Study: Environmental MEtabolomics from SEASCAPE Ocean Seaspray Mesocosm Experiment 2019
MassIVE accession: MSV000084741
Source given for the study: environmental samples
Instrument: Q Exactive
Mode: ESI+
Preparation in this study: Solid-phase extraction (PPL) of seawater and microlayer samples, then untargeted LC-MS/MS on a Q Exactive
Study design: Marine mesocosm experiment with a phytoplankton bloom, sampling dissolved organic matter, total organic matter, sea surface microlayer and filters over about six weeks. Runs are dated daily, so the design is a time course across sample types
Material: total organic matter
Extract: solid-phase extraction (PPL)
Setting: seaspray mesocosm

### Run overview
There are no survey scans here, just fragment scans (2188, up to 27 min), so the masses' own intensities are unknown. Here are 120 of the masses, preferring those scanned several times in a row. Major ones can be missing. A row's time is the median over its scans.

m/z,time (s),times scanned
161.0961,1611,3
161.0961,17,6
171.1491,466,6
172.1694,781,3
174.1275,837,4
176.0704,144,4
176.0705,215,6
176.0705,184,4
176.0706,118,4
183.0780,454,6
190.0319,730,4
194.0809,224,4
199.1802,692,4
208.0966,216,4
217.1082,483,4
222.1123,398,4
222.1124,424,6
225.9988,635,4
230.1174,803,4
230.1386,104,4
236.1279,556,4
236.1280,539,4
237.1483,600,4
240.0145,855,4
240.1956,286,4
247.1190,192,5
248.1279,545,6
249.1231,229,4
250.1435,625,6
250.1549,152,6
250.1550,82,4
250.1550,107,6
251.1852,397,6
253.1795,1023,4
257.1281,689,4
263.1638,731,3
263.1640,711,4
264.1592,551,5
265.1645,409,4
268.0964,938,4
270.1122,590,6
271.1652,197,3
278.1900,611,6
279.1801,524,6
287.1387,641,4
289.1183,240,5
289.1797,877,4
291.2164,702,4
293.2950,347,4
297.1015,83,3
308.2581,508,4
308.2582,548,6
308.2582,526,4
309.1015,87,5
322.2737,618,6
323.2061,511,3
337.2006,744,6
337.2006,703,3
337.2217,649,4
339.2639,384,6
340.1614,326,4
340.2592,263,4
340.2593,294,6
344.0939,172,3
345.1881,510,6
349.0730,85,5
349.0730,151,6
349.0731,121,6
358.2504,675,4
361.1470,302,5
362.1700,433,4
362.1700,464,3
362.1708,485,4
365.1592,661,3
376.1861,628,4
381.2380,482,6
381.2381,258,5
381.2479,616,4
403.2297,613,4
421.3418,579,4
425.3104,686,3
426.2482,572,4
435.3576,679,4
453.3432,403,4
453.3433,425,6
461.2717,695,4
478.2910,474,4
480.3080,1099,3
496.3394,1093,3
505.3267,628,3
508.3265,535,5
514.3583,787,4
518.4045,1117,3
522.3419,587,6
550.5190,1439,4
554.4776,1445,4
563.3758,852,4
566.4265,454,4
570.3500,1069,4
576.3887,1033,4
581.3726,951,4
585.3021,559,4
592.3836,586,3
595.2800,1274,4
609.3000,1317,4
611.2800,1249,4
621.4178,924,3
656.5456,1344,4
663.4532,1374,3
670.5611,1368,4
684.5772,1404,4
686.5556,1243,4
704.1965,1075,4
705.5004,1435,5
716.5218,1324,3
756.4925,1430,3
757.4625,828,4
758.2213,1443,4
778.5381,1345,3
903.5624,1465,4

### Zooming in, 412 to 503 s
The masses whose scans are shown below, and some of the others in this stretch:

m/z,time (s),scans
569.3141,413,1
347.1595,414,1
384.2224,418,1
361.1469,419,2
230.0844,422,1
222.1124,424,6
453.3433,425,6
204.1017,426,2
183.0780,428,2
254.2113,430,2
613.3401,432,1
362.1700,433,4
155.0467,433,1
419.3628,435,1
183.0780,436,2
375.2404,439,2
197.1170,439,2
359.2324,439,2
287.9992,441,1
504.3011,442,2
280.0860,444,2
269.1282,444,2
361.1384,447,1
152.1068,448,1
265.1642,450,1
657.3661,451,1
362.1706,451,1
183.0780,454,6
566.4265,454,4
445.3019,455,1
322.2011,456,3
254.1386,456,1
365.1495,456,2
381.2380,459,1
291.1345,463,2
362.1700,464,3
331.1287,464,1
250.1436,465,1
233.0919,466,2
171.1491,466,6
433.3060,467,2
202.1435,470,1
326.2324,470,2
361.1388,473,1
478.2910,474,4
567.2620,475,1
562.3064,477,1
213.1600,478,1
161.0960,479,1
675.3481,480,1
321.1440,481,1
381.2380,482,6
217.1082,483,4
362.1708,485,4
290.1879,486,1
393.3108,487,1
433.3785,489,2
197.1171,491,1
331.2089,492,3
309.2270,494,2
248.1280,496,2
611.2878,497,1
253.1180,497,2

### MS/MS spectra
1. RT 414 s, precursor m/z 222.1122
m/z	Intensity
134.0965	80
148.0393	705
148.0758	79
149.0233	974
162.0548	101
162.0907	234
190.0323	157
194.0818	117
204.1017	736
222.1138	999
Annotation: C12H16NO3+; most likely C12H15NO3 as [M+H]+. No structure assigned. (p = 0.96). Likely class: Benzene and substituted derivatives.
Structure candidates for C12H15NO3 [M+H]+, most likely first: 2-(butylcarbamoyl)benzoic acid, CCCCNC(=O)c1ccccc1C(=O)O (0.12); 2-(2-methylpropylcarbamoyl)benzoic acid, CC(C)CNC(=O)c1ccccc1C(=O)O (0.09); not listed (0.79)
Peaks: 134.0965: C9H12N+ (loss of C3H4O3); 148.0393: C8H6NO2+ (loss of C4H10O); 148.0758: C9H10NO+ (loss of C3H6O2); 149.0233: C8H5O3+ (loss of C4H11N); 162.0548: C9H8NO2+ (loss of C3H8O); 162.0907: C10H12NO+ (loss of C2H4O2); 194.0818: C10H12NO3+ (loss of C2H4); 204.1017: C12H14NO2+ (loss of H2O); 222.1138: precursor

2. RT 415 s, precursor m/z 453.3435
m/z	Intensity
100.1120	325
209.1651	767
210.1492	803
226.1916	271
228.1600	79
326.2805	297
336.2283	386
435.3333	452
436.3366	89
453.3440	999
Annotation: The ion is C24H45N4O4+. (p = 1.00). Likely class: Lactams.
Peaks: 100.1120: C6H14N+; 209.1651: C12H21N2O+; 210.1492: C12H20NO2+; 226.1916: C12H24N3O+; 228.1600: C12H22NO3+; 326.2805: C18H36N3O2+; 336.2283: C18H30N3O3+; 435.3333: C24H43N4O3+ (loss of H2O); 453.3440: precursor

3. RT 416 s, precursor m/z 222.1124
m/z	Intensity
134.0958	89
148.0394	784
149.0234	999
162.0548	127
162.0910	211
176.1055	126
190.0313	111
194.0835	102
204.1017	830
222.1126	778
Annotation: C12H16NO3+; most likely C12H15NO3 as [M+H]+. No structure assigned. (p = 0.96). Likely class: Benzene and substituted derivatives.
Structure candidates for C12H15NO3 [M+H]+, most likely first: 2-(butylcarbamoyl)benzoic acid, CCCCNC(=O)c1ccccc1C(=O)O (0.12); 2-(2-methylpropylcarbamoyl)benzoic acid, CC(C)CNC(=O)c1ccccc1C(=O)O (0.09); not listed (0.79)
Peaks: 134.0958: C9H12N+ (loss of C3H4O3); 148.0394: C8H6NO2+ (loss of C4H10O); 149.0234: C8H5O3+ (loss of C4H11N); 162.0548: C9H8NO2+ (loss of C3H8O); 162.0910: C10H12NO+ (loss of C2H4O2); 204.1017: C12H14NO2+ (loss of H2O); 222.1126: precursor

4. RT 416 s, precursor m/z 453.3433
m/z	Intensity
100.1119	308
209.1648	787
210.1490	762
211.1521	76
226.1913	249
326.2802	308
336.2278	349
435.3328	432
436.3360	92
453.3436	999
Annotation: The ion is C24H45N4O4+. (p = 1.00). Likely class: Lactams.
Peaks: 100.1119: C6H14N+; 209.1648: C12H21N2O+; 210.1490: C12H20NO2+; 226.1913: C12H24N3O+; 326.2802: C18H36N3O2+; 336.2278: C18H30N3O3+; 435.3328: C24H43N4O3+ (loss of H2O); 453.3436: precursor

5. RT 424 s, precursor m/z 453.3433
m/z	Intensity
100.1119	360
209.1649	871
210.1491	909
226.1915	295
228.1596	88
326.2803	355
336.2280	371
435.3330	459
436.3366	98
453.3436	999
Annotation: The ion is C24H45N4O4+. (p = 1.00).
Peaks: 100.1119: C6H14N+; 209.1649: C12H21N2O+; 210.1491: C12H20NO2+; 226.1915: C12H24N3O+; 228.1596: C12H22NO3+; 326.2803: C18H36N3O2+; 336.2280: C18H30N3O3+; 435.3330: C24H43N4O3+ (loss of H2O); 453.3436: precursor

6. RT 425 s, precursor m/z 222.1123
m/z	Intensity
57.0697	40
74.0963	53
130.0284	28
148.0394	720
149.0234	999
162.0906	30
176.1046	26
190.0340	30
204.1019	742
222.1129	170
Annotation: C12H16NO3+; most likely C12H15NO3 as [M+H]+. No structure assigned. (p = 1.00). Likely class: Benzene and substituted derivatives.
Structure candidates for C12H15NO3 [M+H]+, most likely first: 2-(butylcarbamoyl)benzoic acid, CCCCNC(=O)c1ccccc1C(=O)O (0.12); 2-(2-methylpropylcarbamoyl)benzoic acid, CC(C)CNC(=O)c1ccccc1C(=O)O (0.09); not listed (0.79)
Peaks: 57.0697: C4H9+; 74.0963: C4H12N+; 148.0394: C8H6NO2+ (loss of C4H10O); 149.0234: C8H5O3+ (loss of C4H11N); 204.1019: C12H14NO2+ (loss of H2O); 222.1129: precursor

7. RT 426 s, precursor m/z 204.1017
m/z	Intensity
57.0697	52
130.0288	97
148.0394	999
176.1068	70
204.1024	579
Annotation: Elutes with scan 1, and the two masses fit one molecule, C12H15NO3, as [M+H]+ there and [M+H-H2O]+ here. So this ion is probably C12H14NO2+.
Peaks: 57.0697: C4H9+; 148.0394: C8H6NO2+ (loss of C4H8); 176.1068: C11H14NO+ (loss of CO); 204.1024: precursor

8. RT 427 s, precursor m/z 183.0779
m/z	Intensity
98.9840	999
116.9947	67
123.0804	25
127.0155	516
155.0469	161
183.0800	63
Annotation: C6H15O4P, seen as [M+H]+; assigned to Triethyl phosphate, CCOP(=O)(OCC)OCC. (p = 0.98).
Structure candidates for C6H15O4P [M+H]+, most likely first: Triethyl phosphate, CCOP(=O)(OCC)OCC (0.98); not listed (0.02)
Peaks: 98.9840: H4O4P+ (loss of C6H12); 127.0155: C2H8O4P+ (loss of C4H8); 155.0469: C4H12O4P+ (loss of C2H4); 183.0800: precursor

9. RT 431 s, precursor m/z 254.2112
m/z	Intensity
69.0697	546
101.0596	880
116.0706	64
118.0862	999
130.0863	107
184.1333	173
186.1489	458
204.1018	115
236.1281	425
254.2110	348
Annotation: The ion is C15H28NO2+. (p = 1.00).
Peaks: 69.0697: C5H9+; 101.0596: C5H9O2+; 116.0706: C5H10NO2+; 118.0862: C5H12NO2+; 130.0863: C6H12NO2+; 184.1333: C10H18NO2+ (loss of C5H10); 186.1489: C10H20NO2+ (loss of C5H8); 254.2110: precursor

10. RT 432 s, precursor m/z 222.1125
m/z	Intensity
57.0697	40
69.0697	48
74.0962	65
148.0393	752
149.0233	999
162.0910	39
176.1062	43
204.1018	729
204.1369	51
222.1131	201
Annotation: C12H16NO3+; most likely C12H15NO3 as [M+H]+. No structure assigned. (p = 1.00). Likely class: Benzene and substituted derivatives.
Structure candidates for C12H15NO3 [M+H]+, most likely first: 2-(butylcarbamoyl)benzoic acid, CCCCNC(=O)c1ccccc1C(=O)O (0.12); 2-(2-methylpropylcarbamoyl)benzoic acid, CC(C)CNC(=O)c1ccccc1C(=O)O (0.09); not listed (0.79)
Peaks: 57.0697: C4H9+; 69.0697: C5H9+; 74.0962: C4H12N+; 148.0393: C8H6NO2+ (loss of C4H10O); 149.0233: C8H5O3+ (loss of C4H11N); 176.1062: C11H14NO+ (loss of CH2O2); 204.1018: C12H14NO2+ (loss of H2O); 222.1131: precursor

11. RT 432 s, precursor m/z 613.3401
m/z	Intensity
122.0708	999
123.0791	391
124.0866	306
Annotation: C26H54O14, seen as [M+Na]+; assigned to HO-PEG13-OH, OCCOCCOCCOCCOCCOCCOCCOCCOCCOCCOCCOCCOCCO. (p = 0.91) Likely class: Organooxygen compounds. This ion alone may not settle the call.

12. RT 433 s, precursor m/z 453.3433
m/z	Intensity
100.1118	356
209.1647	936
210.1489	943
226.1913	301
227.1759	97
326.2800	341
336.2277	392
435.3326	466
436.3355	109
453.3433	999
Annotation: The ion is C24H45N4O4+. (p = 1.00). Likely class: Lactams.
Peaks: 100.1118: C6H14N+; 209.1647: C12H21N2O+; 210.1489: C12H20NO2+; 226.1913: C12H24N3O+; 227.1759: C12H23N2O2+; 326.2800: C18H36N3O2+; 336.2277: C18H30N3O3+; 435.3326: C24H43N4O3+ (loss of H2O); 453.3433: precursor

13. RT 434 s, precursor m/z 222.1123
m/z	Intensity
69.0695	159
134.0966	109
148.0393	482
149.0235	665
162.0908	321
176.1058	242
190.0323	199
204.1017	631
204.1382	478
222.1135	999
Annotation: C12H16NO3+; most likely C12H15NO3 as [M+H]+. No structure assigned. (p = 0.85).
Peaks: 69.0695: C5H9+; 134.0966: C9H12N+ (loss of C3H4O3); 148.0393: C8H6NO2+ (loss of C4H10O); 149.0235: C8H5O3+ (loss of C4H11N); 162.0908: C10H12NO+ (loss of C2H4O2); 204.1017: C12H14NO2+ (loss of H2O); 222.1135: precursor

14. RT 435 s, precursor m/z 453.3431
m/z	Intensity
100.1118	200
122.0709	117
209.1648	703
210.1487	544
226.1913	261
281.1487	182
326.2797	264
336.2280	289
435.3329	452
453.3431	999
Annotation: The ion is C24H45N4O4+. (p = 1.00). Likely class: Lactams.
Peaks: 100.1118: C6H14N+; 122.0709: C6H8N3+; 209.1648: C12H21N2O+; 210.1487: C12H20NO2+; 226.1913: C12H24N3O+; 281.1487: C14H21N2O4+; 326.2797: C18H36N3O2+; 336.2280: C18H30N3O3+; 435.3329: C24H43N4O3+ (loss of H2O); 453.3431: precursor

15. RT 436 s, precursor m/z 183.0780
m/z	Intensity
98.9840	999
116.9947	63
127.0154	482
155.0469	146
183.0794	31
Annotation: C6H15O4P, seen as [M+H]+; assigned to Triethyl phosphate, CCOP(=O)(OCC)OCC. (p = 0.98). Likely class: Organic phosphoric acids and derivatives.
Structure candidates for C6H15O4P [M+H]+, most likely first: Triethyl phosphate, CCOP(=O)(OCC)OCC (0.98); not listed (0.02)
Peaks: 98.9840: H4O4P+ (loss of C6H12); 127.0154: C2H8O4P+ (loss of C4H8); 155.0469: C4H12O4P+ (loss of C2H4); 183.0794: precursor

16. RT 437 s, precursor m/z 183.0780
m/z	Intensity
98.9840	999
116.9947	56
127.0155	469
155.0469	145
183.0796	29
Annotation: C6H15O4P, seen as [M+H]+; assigned to Triethyl phosphate, CCOP(=O)(OCC)OCC. (p = 0.98). Likely class: Organic phosphoric acids and derivatives.
Structure candidates for C6H15O4P [M+H]+, most likely first: Triethyl phosphate, CCOP(=O)(OCC)OCC (0.98); not listed (0.02)
Peaks: 98.9840: H4O4P+ (loss of C6H12); 127.0155: C2H8O4P+ (loss of C4H8); 155.0469: C4H12O4P+ (loss of C2H4); 183.0796: precursor

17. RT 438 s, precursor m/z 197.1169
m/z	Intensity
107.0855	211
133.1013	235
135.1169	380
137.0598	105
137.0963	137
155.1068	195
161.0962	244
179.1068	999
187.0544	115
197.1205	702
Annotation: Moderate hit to Loliolide, CC1(C)CC(O)CC2(C)OC(=O)C=C12; C11H16O3 as [M+H]+. The formula is firmer than the structure. Belongs to Benzofurans.
Peaks: 107.0855: C8H11+ (loss of C3H6O3); 133.1013: C10H13+ (loss of CH2O2 + H2O); 135.1169: C10H15+ (loss of CH2O3); 137.0598: C8H9O2+ (loss of C3H8O); 137.0963: C9H13O+ (loss of C2H4O2); 161.0962: C11H13O+ (loss of 2 H2O); 179.1068: C11H15O2+ (loss of H2O)

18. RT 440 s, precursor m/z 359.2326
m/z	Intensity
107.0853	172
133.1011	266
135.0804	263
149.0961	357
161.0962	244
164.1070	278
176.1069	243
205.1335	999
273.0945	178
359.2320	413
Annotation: The ion is C21H31N2O3+. (p = 0.93).
Peaks: 107.0853: C8H11+; 133.1011: C10H13+; 135.0804: C9H11O+; 149.0961: C10H13O+; 161.0962: C11H13O+; 164.1070: C10H14NO+; 176.1069: C11H14NO+; 205.1335: C12H17N2O+; 359.2320: precursor

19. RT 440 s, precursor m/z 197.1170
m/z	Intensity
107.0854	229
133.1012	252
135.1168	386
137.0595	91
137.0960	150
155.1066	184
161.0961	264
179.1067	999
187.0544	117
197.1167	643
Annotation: Tentative: Loliolide (C11H16O3, [M+H]+), CC1(C)CC(O)CC2(C)OC(=O)C=C12, or a close isomer. Compound class: Organoheterocyclic compounds > Benzofurans.
Peaks: 107.0854: C8H11+ (loss of C3H6O3); 133.1012: C10H13+ (loss of CH2O2 + H2O); 135.1168: C10H15+ (loss of CH2O3); 137.0595: C8H9O2+ (loss of C3H8O); 137.0960: C9H13O+ (loss of C2H4O2); 161.0961: C11H13O+ (loss of 2 H2O); 179.1067: C11H15O2+ (loss of H2O); 197.1167: precursor

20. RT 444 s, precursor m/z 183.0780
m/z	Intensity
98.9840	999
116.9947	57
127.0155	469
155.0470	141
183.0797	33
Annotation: C6H15O4P, seen as [M+H]+; assigned to Triethyl phosphate, CCOP(=O)(OCC)OCC. (p = 0.98). Likely class: Organic phosphoric acids and derivatives.
Structure candidates for C6H15O4P [M+H]+, most likely first: Triethyl phosphate, CCOP(=O)(OCC)OCC (0.98); not listed (0.02)
Peaks: 98.9840: H4O4P+ (loss of C6H12); 127.0155: C2H8O4P+ (loss of C4H8); 155.0470: C4H12O4P+ (loss of C2H4); 183.0797: precursor

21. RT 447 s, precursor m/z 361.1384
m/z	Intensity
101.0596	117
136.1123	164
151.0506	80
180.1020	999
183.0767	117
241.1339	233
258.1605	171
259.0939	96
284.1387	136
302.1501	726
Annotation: Likely metal adduct ion. (p = 0.54)

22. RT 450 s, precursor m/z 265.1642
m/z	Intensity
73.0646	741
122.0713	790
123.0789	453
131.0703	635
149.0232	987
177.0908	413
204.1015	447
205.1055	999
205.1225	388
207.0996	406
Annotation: Best ion formula, uncertain: C12H25O6+. The call may need more than this one scan.

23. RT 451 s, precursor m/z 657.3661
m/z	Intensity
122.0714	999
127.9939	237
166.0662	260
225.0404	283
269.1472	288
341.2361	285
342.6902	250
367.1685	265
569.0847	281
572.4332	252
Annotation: Best ion formula, uncertain: C28H58NaO15+. This ion alone may not settle the call.

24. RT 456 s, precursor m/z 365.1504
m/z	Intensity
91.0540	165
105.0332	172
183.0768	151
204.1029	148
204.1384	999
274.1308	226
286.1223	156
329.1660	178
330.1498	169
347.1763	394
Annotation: Small ions: 91.0540 C7H7+.

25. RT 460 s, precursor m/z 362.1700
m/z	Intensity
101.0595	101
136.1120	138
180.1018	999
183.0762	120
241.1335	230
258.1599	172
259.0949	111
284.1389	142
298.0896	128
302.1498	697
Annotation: Best ion formula, uncertain: C18H24N3O5+. (p = 0.64).
Peaks: 101.0595: C5H9O2+; 136.1120: C9H14N+; 180.1018: C10H14NO2+; 183.0762: C8H11N2O3+; 241.1335: C15H17N2O+; 258.1599: C15H20N3O+; 259.0949: C13H13N3O3+•; 284.1389: C16H18N3O2+ (loss of C2H6O3); 302.1498: C16H20N3O3+ (loss of C2H4O2)

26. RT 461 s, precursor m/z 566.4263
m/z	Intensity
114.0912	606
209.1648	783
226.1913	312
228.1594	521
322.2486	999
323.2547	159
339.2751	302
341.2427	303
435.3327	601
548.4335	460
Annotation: Best ion formula, uncertain: C30H56N5O5+. (p = 0.64).
Structure candidates for C30H55N5O5 [M+H]+, most likely first: O=C1CCCCCNC(=O)CCCCCNC(=O)CCCCCNC(=O)CCCCCNC(=O)CCCCCN1 (0.11); N#CCCCCCNC(=O)CCCCCNC(=O)CCCCCNC(=O)CCCCCNC(=O)CCCCCO (in silico) (0.07); not listed (0.82)
Peaks: 114.0912: C6H12NO+; 209.1648: C12H21N2O+; 226.1913: C12H24N3O+; 228.1594: C12H22NO3+; 322.2486: C18H32N3O2+; 339.2751: C18H35N4O2+; 341.2427: C18H33N2O4+; 435.3327: C24H43N4O3+

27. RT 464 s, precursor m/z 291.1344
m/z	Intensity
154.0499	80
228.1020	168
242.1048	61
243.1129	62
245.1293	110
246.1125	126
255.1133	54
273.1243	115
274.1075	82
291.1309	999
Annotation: Precursor loses NH3 to 274.1075, H2O to 273.1243, CH3NO to 246.1125, CH2O2 to 245.1293. Small ions: 154.0499 C7H8NO3+.

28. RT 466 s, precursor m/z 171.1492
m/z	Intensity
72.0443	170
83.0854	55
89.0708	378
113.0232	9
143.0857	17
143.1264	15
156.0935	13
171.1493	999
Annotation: C9H19N2O+; most likely C9H18N2O as [M+H]+. No structure assigned. (p = 0.89).
Structure candidates for C9H18N2O [M+H]+, most likely first: 3-Cyclohexyl-1,1-dimethylurea, CN(C)C(=O)NC1CCCCC1 (0.28); not listed (0.72)
Peaks: 72.0443: C3H6NO+ (loss of C6H13N); 83.0854: C6H11+ (loss of C3H8N2O); 89.0708: C3H9N2O+ (loss of C6H10); 171.1493: precursor

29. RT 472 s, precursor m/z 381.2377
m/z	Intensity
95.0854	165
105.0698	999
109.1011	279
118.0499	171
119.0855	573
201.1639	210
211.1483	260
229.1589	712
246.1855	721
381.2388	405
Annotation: Formula candidates: C20H33N2O5+ 0.74. The first would be C20H32N2O5 as [M+H]+. Under C20H33N2O5+: assigned ions: 246.1855 C16H24NO+, 229.1589 C16H21O+, 201.1639 C15H21+, 119.0855 C9H11+, 118.0499 C4H8NO3+, 109.1011 C8H13+, 105.0698 C8H9+, 95.0854 C7H11+.

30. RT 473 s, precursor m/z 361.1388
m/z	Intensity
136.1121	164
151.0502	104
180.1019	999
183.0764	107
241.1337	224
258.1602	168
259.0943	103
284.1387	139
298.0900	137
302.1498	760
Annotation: Likely metal adduct ion. (p = 0.54)

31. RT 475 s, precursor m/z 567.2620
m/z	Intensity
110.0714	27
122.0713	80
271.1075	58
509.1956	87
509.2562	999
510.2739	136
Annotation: Tentatively COC(=O)COCCOCCOCCOCCOCCOCCOCCOCCOCCOCC(=O)O (C23H44O14, [M+Na]+). (p = 0.57). Likely class: Carboxylic acids and derivatives. This ion alone may not settle the call.
Peaks: 509.2562: C21H42NaO12+ (loss of C2H2O2)

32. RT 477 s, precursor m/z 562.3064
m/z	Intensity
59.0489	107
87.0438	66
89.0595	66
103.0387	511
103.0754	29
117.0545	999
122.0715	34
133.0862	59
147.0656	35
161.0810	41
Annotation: Elutes with scan 31, and together they fit one molecule, C23H44O14, as [M+Na]+ there and [M+NH4]+ here. Tentatively COC(=O)COCCOCCOCCOCCOCCOCCOCCOCCOCCOCC(=O)O (C23H44O14, [M+NH4]+). (p = 0.63). Likely class: Carboxylic acids and derivatives.
Structure candidates for C23H44O14 [M+NH4]+, most likely first: COC(=O)COCCOCCOCCOCCOCCOCCOCCOCCOCCOCC(=O)O (0.63); not listed (0.37)
Peaks: 59.0489: C3H7O+; 87.0438: C4H7O2+; 89.0595: C4H9O2+; 103.0387: C4H7O3+; 117.0545: C5H9O3+; 133.0862: C6H13O3+; 161.0810: C7H13O4+

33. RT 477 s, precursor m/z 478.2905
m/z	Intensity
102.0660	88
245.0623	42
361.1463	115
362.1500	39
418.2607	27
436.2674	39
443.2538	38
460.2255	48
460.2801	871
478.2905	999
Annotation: C25H40N3O6+; most likely C25H39N3O6 as [M+H]+. No structure assigned. (p = 0.86).
Peaks: 102.0660: C3H8N3O+; 443.2538: C25H35N2O5+ (loss of H2O + NH3); 460.2801: C25H38N3O5+ (loss of H2O); 478.2905: precursor

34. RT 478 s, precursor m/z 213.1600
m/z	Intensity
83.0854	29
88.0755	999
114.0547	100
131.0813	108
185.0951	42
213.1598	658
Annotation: Tentatively N-cyclohexylmorpholine-4-carboxamide, O=C(NC1CCCCC1)N1CCOCC1 (C11H20N2O2, [M+H]+). (p = 0.53).
Structure candidates for C11H20N2O2 [M+H]+, most likely first: N-cyclohexylmorpholine-4-carboxamide, O=C(NC1CCCCC1)N1CCOCC1 (0.53); not listed (0.47)
Peaks: 88.0755: C4H10NO+; 114.0547: C5H8NO2+ (loss of C6H13N); 131.0813: C5H11N2O2+ (loss of C6H10); 213.1598: precursor

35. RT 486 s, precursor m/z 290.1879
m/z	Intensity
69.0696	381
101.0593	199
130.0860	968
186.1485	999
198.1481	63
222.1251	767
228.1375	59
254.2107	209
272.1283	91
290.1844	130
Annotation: Precursor loses C5H8 to 222.1251. Formula candidates: C14H29NO3P+ 0.63. The first would be C14H28NO3P as [M+H]+. Under C14H29NO3P+: assigned product ions: 222.1251 C9H21NO3P+, 69.0696 C5H9+.

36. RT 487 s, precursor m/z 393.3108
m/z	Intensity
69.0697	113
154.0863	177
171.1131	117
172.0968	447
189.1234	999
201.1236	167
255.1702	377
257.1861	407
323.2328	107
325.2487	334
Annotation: C23H41N2O3+; most likely C23H40N2O3 as [M+H]+. No structure assigned. (p = 0.84).
Peaks: 69.0697: C5H9+; 154.0863: C8H12NO2+; 171.1131: C8H15N2O2+; 172.0968: C8H14NO3+; 189.1234: C8H17N2O3+; 201.1236: C9H17N2O3+; 255.1702: C13H23N2O3+; 257.1861: C13H25N2O3+; 323.2328: C18H31N2O3+ (loss of C5H10); 325.2487: C18H33N2O3+ (loss of C5H8)

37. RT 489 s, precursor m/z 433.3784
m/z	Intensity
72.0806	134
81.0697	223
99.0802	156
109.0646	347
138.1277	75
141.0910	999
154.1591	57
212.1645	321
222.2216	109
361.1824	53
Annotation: Best ion formula, uncertain: C27H49N2O2+. (p = 0.73).
Peaks: 72.0806: C4H10N+; 81.0697: C6H9+; 99.0802: C6H11O+; 109.0646: C7H9O+; 138.1277: C9H16N+; 141.0910: C8H13O2+; 154.1591: C10H20N+; 212.1645: C12H22NO2+; 222.2216: C15H28N+

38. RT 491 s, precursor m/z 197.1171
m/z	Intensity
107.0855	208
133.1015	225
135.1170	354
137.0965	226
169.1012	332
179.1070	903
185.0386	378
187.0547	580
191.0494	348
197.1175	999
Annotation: [M+H]+ of C11H16O3; probably Loliolide, CC1(C)CC(O)CC2(C)OC(=O)C=C12 or a near isomer.

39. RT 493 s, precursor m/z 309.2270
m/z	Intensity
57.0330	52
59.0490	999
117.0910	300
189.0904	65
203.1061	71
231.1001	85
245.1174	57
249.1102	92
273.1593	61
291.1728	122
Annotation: Tentatively PPG (5), CC(O)COC(C)COC(C)COC(C)COC(C)CO (C15H32O6, [M+H]+). (p = 0.52). Likely class: Organooxygen compounds.
Structure candidates for C15H32O6 [M+H]+, most likely first: PPG (5), CC(O)COC(C)COC(C)COC(C)COC(C)CO (0.52); CC(O)COC(C)COCC(C)OCC(C)OCC(C)O (0.06); not listed (0.42)
Peaks: 57.0330: C3H5O+; 59.0490: C3H7O+; 117.0910: C6H13O2+

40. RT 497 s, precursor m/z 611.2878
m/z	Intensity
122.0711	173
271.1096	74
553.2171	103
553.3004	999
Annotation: The ion is C25H48NaO15+. This ion alone may not settle the call.

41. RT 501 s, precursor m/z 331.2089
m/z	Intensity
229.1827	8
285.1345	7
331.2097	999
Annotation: Appears at about the same time as scan 39, and the two masses fit one molecule, C15H32O6, as [M+H]+ there and [M+Na]+ here. The ion is then C15H32NaO6+.

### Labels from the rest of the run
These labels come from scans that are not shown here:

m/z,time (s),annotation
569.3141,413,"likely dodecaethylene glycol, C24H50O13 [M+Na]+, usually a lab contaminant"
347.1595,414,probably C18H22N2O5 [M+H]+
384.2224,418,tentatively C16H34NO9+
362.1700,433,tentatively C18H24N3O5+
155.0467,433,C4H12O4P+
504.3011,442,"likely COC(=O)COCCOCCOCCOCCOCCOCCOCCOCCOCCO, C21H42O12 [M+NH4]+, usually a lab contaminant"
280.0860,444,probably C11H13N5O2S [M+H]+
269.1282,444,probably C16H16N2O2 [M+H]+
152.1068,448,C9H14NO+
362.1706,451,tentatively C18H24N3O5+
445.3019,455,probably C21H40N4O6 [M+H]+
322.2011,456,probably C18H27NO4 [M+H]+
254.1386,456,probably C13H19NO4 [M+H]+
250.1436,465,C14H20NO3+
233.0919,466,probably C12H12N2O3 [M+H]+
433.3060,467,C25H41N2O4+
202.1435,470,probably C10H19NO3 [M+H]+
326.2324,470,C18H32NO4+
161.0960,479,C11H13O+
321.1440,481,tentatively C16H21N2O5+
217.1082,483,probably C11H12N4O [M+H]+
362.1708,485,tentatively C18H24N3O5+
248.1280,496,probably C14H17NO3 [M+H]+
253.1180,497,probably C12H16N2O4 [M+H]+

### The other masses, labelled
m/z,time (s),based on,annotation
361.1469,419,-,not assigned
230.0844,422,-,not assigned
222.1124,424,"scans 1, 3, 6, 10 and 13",probably C12H15NO3 [M+H]+
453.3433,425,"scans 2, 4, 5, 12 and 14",C24H45N4O4+
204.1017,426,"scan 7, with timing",probably [M+H-H2O]+ of the molecule that gives 222.1124 (C12H15NO3)
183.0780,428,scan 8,"Triethyl phosphate, C6H15O4P [M+H]+, usually a lab contaminant"
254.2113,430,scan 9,C15H28NO2+
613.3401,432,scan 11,"likely HO-PEG13-OH, C26H54O14 [M+Na]+, usually a lab contaminant"
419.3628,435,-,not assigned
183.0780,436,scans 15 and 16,"Triethyl phosphate, C6H15O4P [M+H]+, usually a lab contaminant"
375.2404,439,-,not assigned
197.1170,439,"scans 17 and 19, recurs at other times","tentatively Loliolide or an isomer, C11H16O3 [M+H]+ (perhaps background, or a peak's tail)"
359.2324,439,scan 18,C21H31N2O3+
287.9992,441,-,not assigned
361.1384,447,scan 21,probably a metal adduct ion
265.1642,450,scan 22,tentatively C12H25O6+
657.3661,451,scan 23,tentatively C28H58NaO15+
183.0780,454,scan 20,"Triethyl phosphate, C6H15O4P [M+H]+, usually a lab contaminant"
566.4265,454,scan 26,tentatively C30H56N5O5+
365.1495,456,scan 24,not assigned
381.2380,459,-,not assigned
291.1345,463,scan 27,not assigned
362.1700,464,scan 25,tentatively C18H24N3O5+
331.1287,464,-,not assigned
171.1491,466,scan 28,probably C9H18N2O [M+H]+
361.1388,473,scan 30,probably a metal adduct ion
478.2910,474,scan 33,probably C25H39N3O6 [M+H]+
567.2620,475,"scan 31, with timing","probably [M+Na]+ of the molecule that gives 562.3064 (tentatively COC(=O)COCCOCCOCCOCCOCCOCCOCCOCCOCCOCC(=O)O), usually a lab contaminant"
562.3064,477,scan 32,"tentatively COC(=O)COCCOCCOCCOCCOCCOCCOCCOCCOCCOCC(=O)O, C23H44O14 [M+NH4]+, usually a lab contaminant"
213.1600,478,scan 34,"tentatively N-cyclohexylmorpholine-4-carboxamide, C11H20N2O2 [M+H]+, usually a lab contaminant"
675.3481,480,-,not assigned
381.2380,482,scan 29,not assigned
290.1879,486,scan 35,not assigned
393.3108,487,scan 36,probably C23H40N2O3 [M+H]+
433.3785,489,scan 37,tentatively C27H49N2O2+
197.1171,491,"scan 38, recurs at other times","likely Loliolide or an isomer, C11H16O3 [M+H]+ (perhaps background, or a peak's tail)"
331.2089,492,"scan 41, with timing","probably [M+Na]+ of the molecule that gives 309.2270 (tentatively PPG (5)), usually a lab contaminant"
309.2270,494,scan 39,"tentatively PPG (5), C15H32O6 [M+H]+, usually a lab contaminant"
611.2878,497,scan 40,probably C25H48NaO15+

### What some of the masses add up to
- At 424 s, 2 masses probably come from one molecule, C12H15NO3: 222.1124 [M+H]+ and 204.1017 [M+H-H2O]+.
- At 477 s, 2 masses probably come from one molecule, tentatively COC(=O)COCCOCCOCCOCCOCCOCCOCCOCCOCCOCC(=O)O (C23H44O14), usually a lab contaminant: 562.3064 [M+NH4]+ and 567.2620 [M+Na]+.
- At 494 s, 2 masses probably come from one molecule, tentatively PPG (5) (C15H32O6), usually a lab contaminant: 309.2270 [M+H]+ and 331.2089 [M+Na]+.